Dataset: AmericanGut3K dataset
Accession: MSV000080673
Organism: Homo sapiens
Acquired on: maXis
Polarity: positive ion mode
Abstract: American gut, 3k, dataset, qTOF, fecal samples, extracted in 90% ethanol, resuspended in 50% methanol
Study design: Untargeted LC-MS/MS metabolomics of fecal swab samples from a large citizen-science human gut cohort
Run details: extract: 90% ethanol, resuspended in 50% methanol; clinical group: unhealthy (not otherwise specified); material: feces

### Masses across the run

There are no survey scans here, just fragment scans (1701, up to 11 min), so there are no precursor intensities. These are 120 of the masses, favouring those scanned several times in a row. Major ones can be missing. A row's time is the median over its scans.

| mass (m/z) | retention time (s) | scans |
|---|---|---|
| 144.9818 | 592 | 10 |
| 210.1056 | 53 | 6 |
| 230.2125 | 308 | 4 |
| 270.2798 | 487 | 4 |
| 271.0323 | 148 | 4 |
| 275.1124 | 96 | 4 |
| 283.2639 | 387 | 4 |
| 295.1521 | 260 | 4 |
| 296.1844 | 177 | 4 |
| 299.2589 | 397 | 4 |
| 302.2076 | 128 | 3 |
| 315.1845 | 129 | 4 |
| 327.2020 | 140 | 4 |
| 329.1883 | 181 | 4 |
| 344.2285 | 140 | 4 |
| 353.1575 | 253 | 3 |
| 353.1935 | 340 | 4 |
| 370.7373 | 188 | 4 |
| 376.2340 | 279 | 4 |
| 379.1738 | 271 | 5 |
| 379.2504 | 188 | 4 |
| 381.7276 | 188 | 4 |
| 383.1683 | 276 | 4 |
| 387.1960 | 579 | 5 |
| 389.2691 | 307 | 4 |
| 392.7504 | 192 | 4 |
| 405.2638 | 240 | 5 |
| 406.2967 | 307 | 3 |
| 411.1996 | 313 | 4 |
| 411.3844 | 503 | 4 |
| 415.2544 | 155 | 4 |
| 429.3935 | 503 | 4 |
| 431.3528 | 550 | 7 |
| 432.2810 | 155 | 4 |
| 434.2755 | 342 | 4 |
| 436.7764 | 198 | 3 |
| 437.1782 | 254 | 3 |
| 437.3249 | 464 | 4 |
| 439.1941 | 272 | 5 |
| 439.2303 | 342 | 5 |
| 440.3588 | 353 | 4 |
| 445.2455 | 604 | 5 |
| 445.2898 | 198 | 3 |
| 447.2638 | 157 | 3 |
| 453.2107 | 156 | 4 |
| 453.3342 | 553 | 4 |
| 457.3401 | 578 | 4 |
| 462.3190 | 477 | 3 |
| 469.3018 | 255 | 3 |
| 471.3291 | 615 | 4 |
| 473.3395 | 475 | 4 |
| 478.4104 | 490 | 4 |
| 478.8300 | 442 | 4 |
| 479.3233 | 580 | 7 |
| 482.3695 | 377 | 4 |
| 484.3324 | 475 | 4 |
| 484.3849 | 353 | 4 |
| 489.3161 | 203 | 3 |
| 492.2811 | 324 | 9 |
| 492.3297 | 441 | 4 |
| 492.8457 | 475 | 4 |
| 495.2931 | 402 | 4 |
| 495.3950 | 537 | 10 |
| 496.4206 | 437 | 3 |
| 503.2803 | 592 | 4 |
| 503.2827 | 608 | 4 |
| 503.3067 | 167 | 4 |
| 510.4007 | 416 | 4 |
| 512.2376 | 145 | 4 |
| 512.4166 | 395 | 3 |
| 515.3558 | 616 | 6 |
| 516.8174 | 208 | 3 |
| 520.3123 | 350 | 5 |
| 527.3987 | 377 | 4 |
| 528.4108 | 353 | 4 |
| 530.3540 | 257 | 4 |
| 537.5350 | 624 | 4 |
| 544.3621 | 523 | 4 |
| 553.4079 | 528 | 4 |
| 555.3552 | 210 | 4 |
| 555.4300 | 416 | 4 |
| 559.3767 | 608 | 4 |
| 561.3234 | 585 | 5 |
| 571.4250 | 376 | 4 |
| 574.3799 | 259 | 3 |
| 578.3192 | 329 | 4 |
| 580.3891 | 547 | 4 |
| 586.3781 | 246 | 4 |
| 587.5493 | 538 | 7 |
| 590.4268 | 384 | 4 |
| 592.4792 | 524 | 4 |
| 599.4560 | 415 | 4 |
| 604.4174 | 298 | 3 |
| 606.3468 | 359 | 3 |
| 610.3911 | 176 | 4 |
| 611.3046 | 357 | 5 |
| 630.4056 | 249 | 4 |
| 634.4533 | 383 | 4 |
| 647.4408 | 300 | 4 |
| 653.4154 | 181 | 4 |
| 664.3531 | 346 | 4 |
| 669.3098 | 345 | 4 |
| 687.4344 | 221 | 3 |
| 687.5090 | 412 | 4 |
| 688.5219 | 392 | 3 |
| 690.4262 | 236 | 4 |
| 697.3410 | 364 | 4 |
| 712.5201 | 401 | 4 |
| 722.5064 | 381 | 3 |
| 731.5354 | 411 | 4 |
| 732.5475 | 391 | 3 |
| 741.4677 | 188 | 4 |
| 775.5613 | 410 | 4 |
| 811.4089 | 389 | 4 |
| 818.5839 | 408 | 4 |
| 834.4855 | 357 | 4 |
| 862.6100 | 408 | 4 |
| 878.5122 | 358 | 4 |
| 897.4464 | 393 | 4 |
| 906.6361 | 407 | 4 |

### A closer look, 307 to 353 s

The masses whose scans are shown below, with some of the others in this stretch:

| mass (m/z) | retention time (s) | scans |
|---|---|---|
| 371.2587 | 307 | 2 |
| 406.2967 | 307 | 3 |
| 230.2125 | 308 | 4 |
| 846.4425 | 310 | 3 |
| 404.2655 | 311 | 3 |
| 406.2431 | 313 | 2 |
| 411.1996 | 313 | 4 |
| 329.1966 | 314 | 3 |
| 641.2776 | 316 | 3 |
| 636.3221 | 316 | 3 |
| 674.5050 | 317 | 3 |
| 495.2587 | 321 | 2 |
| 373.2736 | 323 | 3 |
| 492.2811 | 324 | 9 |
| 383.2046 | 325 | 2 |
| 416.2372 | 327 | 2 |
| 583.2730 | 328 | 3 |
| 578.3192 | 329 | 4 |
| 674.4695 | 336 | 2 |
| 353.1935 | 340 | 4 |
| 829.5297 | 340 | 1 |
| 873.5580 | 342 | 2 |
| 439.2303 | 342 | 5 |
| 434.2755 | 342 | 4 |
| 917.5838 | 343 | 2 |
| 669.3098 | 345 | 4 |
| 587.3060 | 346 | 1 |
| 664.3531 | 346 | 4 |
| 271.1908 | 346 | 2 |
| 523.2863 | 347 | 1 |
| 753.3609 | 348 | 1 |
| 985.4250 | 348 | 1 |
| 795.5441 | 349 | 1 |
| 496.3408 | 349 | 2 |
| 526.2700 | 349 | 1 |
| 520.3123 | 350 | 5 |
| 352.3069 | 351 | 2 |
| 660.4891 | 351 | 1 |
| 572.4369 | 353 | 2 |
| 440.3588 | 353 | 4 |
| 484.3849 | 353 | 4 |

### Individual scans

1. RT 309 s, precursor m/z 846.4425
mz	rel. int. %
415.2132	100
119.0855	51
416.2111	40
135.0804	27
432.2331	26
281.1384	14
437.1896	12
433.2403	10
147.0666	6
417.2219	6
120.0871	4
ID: Best ion formula, uncertain: C48H64NO12+. This ion alone may not settle the call. (p = 0.70).
Annotated peaks:
- m/z 119.0855 C9H11+
- m/z 135.0804 C9H11O+
- m/z 281.1384 C15H21O5+
- m/z 416.2111 C16H34NO11+
- m/z 417.2219 C31H29O+
- m/z 432.2331 C31H30NO+
- m/z 433.2403 C21H37O9+
- m/z 437.1896 C33H25O+

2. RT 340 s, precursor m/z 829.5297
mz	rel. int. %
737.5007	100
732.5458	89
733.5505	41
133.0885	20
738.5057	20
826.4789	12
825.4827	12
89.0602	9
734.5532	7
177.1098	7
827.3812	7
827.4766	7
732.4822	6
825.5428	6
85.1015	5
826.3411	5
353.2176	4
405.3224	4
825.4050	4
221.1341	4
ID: By mass alone: 89.0602 C4H9O2+, 85.1015 C6H13+. Formula: undetermined. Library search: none.

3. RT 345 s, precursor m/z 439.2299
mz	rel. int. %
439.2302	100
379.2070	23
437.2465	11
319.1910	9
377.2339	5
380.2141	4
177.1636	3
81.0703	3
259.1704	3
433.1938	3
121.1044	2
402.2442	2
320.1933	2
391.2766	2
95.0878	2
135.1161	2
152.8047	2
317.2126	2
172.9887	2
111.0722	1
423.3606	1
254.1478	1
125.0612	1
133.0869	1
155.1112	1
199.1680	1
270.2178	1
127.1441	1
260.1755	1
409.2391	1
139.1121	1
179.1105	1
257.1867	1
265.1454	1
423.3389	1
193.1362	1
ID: Best ion formula, uncertain: C21H36NaO8+. A better scan would help confirm this. (p = 0.88).
Annotated peaks:
- m/z 81.0703 C6H9+
- m/z 135.1161 C10H15+
- m/z 139.1121 C9H15O+
- m/z 177.1636 C13H21+
- m/z 199.1680 C12H23O2+
- m/z 257.1867 C16H26NaO+
- m/z 319.1910 C19H27O4+
- m/z 379.2070 C19H32NaO6+ loss of C2H4O2
- m/z 439.2302 C21H36NaO8+ precursor

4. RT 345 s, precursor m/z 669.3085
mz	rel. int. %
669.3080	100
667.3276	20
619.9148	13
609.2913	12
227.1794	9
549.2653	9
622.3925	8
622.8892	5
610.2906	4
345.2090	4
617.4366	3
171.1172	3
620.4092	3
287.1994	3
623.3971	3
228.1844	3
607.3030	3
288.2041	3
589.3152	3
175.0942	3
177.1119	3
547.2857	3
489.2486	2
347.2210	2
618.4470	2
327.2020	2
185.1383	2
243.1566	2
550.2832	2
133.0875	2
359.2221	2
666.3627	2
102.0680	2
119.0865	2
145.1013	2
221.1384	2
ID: Best ion formula, uncertain: C31H50NaO14+. A better scan would help confirm this.

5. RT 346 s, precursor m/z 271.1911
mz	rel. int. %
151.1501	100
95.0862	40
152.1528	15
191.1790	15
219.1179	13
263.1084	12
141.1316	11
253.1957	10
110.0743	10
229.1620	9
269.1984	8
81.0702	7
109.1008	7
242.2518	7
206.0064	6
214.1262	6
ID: The ion is C15H27O4+. A better scan would help confirm this. Some main peaks are unassigned, so the spectrum may be mixed.

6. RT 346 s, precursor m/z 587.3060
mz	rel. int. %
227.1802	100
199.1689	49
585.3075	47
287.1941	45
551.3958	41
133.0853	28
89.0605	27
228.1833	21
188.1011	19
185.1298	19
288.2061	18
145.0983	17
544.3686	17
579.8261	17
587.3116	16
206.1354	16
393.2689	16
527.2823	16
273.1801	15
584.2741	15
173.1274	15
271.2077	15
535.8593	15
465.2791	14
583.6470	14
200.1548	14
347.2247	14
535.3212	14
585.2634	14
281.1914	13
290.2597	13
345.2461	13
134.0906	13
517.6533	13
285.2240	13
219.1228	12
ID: Best ion formula, uncertain: C29H47O12+. A better scan would help confirm this.

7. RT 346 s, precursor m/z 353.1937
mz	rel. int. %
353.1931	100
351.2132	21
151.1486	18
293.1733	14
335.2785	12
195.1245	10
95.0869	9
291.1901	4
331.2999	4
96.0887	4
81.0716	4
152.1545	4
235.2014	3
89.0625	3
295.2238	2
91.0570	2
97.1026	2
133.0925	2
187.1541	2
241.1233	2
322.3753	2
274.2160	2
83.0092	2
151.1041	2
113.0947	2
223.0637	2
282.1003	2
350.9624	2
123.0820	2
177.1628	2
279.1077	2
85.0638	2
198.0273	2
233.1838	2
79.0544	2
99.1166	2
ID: Best ion formula, uncertain: C17H30NaO6+.

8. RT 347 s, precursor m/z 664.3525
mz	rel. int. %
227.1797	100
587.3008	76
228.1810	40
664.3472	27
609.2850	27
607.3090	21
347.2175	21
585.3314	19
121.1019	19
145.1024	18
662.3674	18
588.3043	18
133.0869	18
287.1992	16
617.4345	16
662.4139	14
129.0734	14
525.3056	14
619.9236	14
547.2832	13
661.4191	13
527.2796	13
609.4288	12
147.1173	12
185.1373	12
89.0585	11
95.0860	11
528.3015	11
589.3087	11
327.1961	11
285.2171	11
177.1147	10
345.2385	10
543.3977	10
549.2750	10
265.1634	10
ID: Best ion formula, uncertain: C31H54NO14+. This ion alone may not settle the call.

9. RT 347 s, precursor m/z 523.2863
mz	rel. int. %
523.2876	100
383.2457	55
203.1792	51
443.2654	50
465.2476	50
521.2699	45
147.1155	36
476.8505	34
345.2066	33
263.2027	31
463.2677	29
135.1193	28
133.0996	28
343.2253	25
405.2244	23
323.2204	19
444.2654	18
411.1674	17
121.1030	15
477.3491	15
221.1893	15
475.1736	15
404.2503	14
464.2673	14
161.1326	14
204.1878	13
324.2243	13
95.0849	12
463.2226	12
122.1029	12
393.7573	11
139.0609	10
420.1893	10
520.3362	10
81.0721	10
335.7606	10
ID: Best ion formula, uncertain: C26H44NaO9+. A better scan would help confirm this.

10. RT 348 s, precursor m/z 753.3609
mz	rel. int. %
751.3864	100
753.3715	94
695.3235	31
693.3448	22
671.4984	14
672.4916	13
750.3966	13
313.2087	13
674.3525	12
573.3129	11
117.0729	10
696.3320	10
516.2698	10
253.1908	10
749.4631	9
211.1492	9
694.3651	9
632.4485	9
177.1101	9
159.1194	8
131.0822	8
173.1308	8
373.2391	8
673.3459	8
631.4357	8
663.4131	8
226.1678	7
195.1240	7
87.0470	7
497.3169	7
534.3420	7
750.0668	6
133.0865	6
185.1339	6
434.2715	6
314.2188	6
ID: Best ion formula, uncertain: C36H58NaO15+. A better scan would help confirm this.

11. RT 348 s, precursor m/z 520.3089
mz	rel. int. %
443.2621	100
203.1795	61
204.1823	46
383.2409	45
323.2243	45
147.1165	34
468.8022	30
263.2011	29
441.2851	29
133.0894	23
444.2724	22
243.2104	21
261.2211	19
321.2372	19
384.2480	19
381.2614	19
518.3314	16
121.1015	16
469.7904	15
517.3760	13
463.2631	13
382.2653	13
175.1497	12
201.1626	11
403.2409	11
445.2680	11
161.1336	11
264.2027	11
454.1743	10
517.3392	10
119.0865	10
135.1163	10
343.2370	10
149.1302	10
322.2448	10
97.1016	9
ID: Best ion formula, uncertain: C25H46NO10+. A better scan would help confirm this. (p = 0.86).
Annotated peaks:
- m/z 97.1016 C7H13+
- m/z 121.1015 C9H13+
- m/z 135.1163 C10H15+
- m/z 147.1165 C11H15+
- m/z 201.1626 C15H21+
- m/z 203.1795 C15H23+
- m/z 243.2104 C18H27+
- m/z 261.2211 C18H29O+
- m/z 263.2011 C17H27O2+
- m/z 323.2243 C22H29NO+•
- m/z 381.2614 C22H37O5+
- m/z 383.2409 C21H35O6+
- m/z 384.2480 C21H36O6+•
- m/z 441.2851 C24H41O7+ loss of CH5NO3
- m/z 443.2621 C23H39O8+ loss of C2H7NO2
- m/z 444.2724 C23H40O8+•

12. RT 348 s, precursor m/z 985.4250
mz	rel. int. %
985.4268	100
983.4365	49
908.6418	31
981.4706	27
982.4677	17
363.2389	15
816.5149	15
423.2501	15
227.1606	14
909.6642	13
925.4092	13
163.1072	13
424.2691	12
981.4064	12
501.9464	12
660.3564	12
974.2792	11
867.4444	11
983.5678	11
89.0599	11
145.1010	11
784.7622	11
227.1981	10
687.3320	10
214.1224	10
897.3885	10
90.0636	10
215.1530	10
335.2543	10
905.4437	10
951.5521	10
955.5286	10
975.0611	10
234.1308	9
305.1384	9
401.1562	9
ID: By mass alone: 163.1072 C6H15N2O3+, 145.1010 C11H13+, 89.0599 C4H9O2+. Possible markers: 89.0599 (polyethylene glycol unit). Formula: undetermined. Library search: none.

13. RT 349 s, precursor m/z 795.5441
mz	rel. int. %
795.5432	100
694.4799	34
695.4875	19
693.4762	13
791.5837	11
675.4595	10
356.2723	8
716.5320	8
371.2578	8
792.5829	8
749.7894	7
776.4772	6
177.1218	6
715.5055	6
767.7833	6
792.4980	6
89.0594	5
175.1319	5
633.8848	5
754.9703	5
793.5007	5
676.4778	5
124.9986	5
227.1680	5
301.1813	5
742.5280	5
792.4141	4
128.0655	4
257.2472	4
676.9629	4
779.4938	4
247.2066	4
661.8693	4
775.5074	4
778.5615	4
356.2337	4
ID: Best ion formula, uncertain: C39H80NaO14+. This ion alone may not settle the call.

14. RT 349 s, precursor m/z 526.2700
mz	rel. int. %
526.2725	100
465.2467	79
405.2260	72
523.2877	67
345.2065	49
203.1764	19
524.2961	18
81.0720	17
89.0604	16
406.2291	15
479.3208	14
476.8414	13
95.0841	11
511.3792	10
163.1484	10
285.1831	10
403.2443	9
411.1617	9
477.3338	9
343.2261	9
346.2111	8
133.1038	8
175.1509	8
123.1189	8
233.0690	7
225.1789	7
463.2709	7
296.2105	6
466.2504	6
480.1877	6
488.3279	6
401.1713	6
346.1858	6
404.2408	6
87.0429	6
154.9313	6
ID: By mass alone: 163.1484 C12H19+, 89.0604 C4H9O2+, 87.0429 C4H7O2+. Possible markers: 89.0604 (polyethylene glycol unit). Formula: undetermined. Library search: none.

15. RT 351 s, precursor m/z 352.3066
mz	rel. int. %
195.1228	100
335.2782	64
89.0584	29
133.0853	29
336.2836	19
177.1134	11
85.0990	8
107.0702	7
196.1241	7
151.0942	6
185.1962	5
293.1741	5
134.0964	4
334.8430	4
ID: Best ion formula, uncertain: C18H42NO5+. A better scan would help confirm this. (p = 0.73).
Structure candidates for C18H38O5 [M+NH4]+, most likely first:
- 2-[2-[2-(2-decoxyethoxy)ethoxy]ethoxy]ethanol, CCCCCCCCCCOCCOCCOCCOCCO, p=0.27
- not listed, p=0.73
Annotated peaks:
- m/z 107.0702 C4H11O3+
- m/z 195.1228 C8H19O5+
- m/z 335.2782 C18H39O5+ loss of NH3

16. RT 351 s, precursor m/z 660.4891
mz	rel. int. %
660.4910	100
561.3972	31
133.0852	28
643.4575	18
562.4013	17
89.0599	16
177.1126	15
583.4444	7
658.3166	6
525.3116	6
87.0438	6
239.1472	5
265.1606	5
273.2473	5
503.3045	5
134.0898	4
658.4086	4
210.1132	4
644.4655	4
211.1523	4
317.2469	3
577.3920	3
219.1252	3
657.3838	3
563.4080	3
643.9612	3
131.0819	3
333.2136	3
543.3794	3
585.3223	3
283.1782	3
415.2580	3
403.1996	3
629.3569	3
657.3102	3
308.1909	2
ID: Best ion formula, uncertain: C32H70NO12+. (p = 0.63). Likely class: Organooxygen compounds.
Structure candidates for C32H66O12 [M+NH4]+, most likely first:
- CCCCCCCCCCOCCOCCOCCOCCOCCOCCOCCOCCOCCOCCOCCO, p=0.15
- not listed, p=0.85
Annotated peaks:
- m/z 87.0438 C4H7O2+
- m/z 89.0599 C4H9O2+
- m/z 210.1132 C11H16NO3+
- m/z 219.1252 C13H17NO2+•
- m/z 239.1472 C10H23O6+
- m/z 317.2469 C21H33O2+
- m/z 503.3045 C22H47O12+
- m/z 561.3972 C30H57O9+
- m/z 643.4575 C32H67O12+ loss of NH3
- m/z 660.4910 C32H70NO12+ precursor

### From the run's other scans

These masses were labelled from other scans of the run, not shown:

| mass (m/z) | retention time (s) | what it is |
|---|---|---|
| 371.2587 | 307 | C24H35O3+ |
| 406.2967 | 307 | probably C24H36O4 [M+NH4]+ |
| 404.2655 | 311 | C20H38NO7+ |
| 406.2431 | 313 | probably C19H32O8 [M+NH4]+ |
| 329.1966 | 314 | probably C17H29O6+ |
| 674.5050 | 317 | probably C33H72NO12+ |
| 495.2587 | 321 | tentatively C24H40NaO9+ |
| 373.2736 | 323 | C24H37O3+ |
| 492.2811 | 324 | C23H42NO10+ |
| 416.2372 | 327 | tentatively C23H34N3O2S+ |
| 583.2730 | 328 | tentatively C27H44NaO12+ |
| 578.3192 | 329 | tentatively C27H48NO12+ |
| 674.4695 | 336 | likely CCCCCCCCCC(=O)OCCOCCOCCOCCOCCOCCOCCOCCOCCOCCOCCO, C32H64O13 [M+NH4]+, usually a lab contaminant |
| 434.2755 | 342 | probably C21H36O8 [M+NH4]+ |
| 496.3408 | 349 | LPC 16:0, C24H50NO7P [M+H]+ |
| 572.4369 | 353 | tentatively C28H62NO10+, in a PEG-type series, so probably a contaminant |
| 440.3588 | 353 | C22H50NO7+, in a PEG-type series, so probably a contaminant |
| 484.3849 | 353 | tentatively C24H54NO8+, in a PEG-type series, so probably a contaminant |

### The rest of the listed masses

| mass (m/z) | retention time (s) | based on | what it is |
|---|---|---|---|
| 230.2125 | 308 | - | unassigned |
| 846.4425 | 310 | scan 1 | tentatively C48H64NO12+ |
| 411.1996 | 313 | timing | probably [M+Na]+ of the molecule that gives 406.2431 (C19H32O8) |
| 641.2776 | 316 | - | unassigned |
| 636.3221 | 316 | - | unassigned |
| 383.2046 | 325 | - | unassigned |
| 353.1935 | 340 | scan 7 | tentatively C17H30NaO6+ |
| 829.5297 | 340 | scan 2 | unassigned |
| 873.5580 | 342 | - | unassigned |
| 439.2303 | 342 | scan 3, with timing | probably [M+Na]+ of the molecule that gives 434.2755 (C21H36O8) |
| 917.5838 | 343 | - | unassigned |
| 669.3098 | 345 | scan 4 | tentatively C31H50NaO14+ |
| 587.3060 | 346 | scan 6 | tentatively C29H47O12+ |
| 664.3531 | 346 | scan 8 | tentatively C31H54NO14+ |
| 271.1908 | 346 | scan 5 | probably C15H27O4+ (the spectrum may be mixed) |
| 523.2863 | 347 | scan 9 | tentatively C26H44NaO9+ |
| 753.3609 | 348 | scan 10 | tentatively C36H58NaO15+ |
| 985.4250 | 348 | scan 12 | unassigned |
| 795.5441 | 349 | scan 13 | tentatively C39H80NaO14+ |
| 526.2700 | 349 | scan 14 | unassigned |
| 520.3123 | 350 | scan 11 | tentatively C25H46NO10+ |
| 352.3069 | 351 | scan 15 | tentatively C18H42NO5+, in a PEG-type series, so probably a contaminant |
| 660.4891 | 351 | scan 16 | tentatively C32H70NO12+ |

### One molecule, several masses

- At 313 s, 2 masses probably come from one molecule, C19H32O8: 406.2431 [M+NH4]+ and 411.1996 [M+Na]+.
- At 342 s, 2 masses probably come from one molecule, C21H36O8: 434.2755 [M+NH4]+ and 439.2303 [M+Na]+.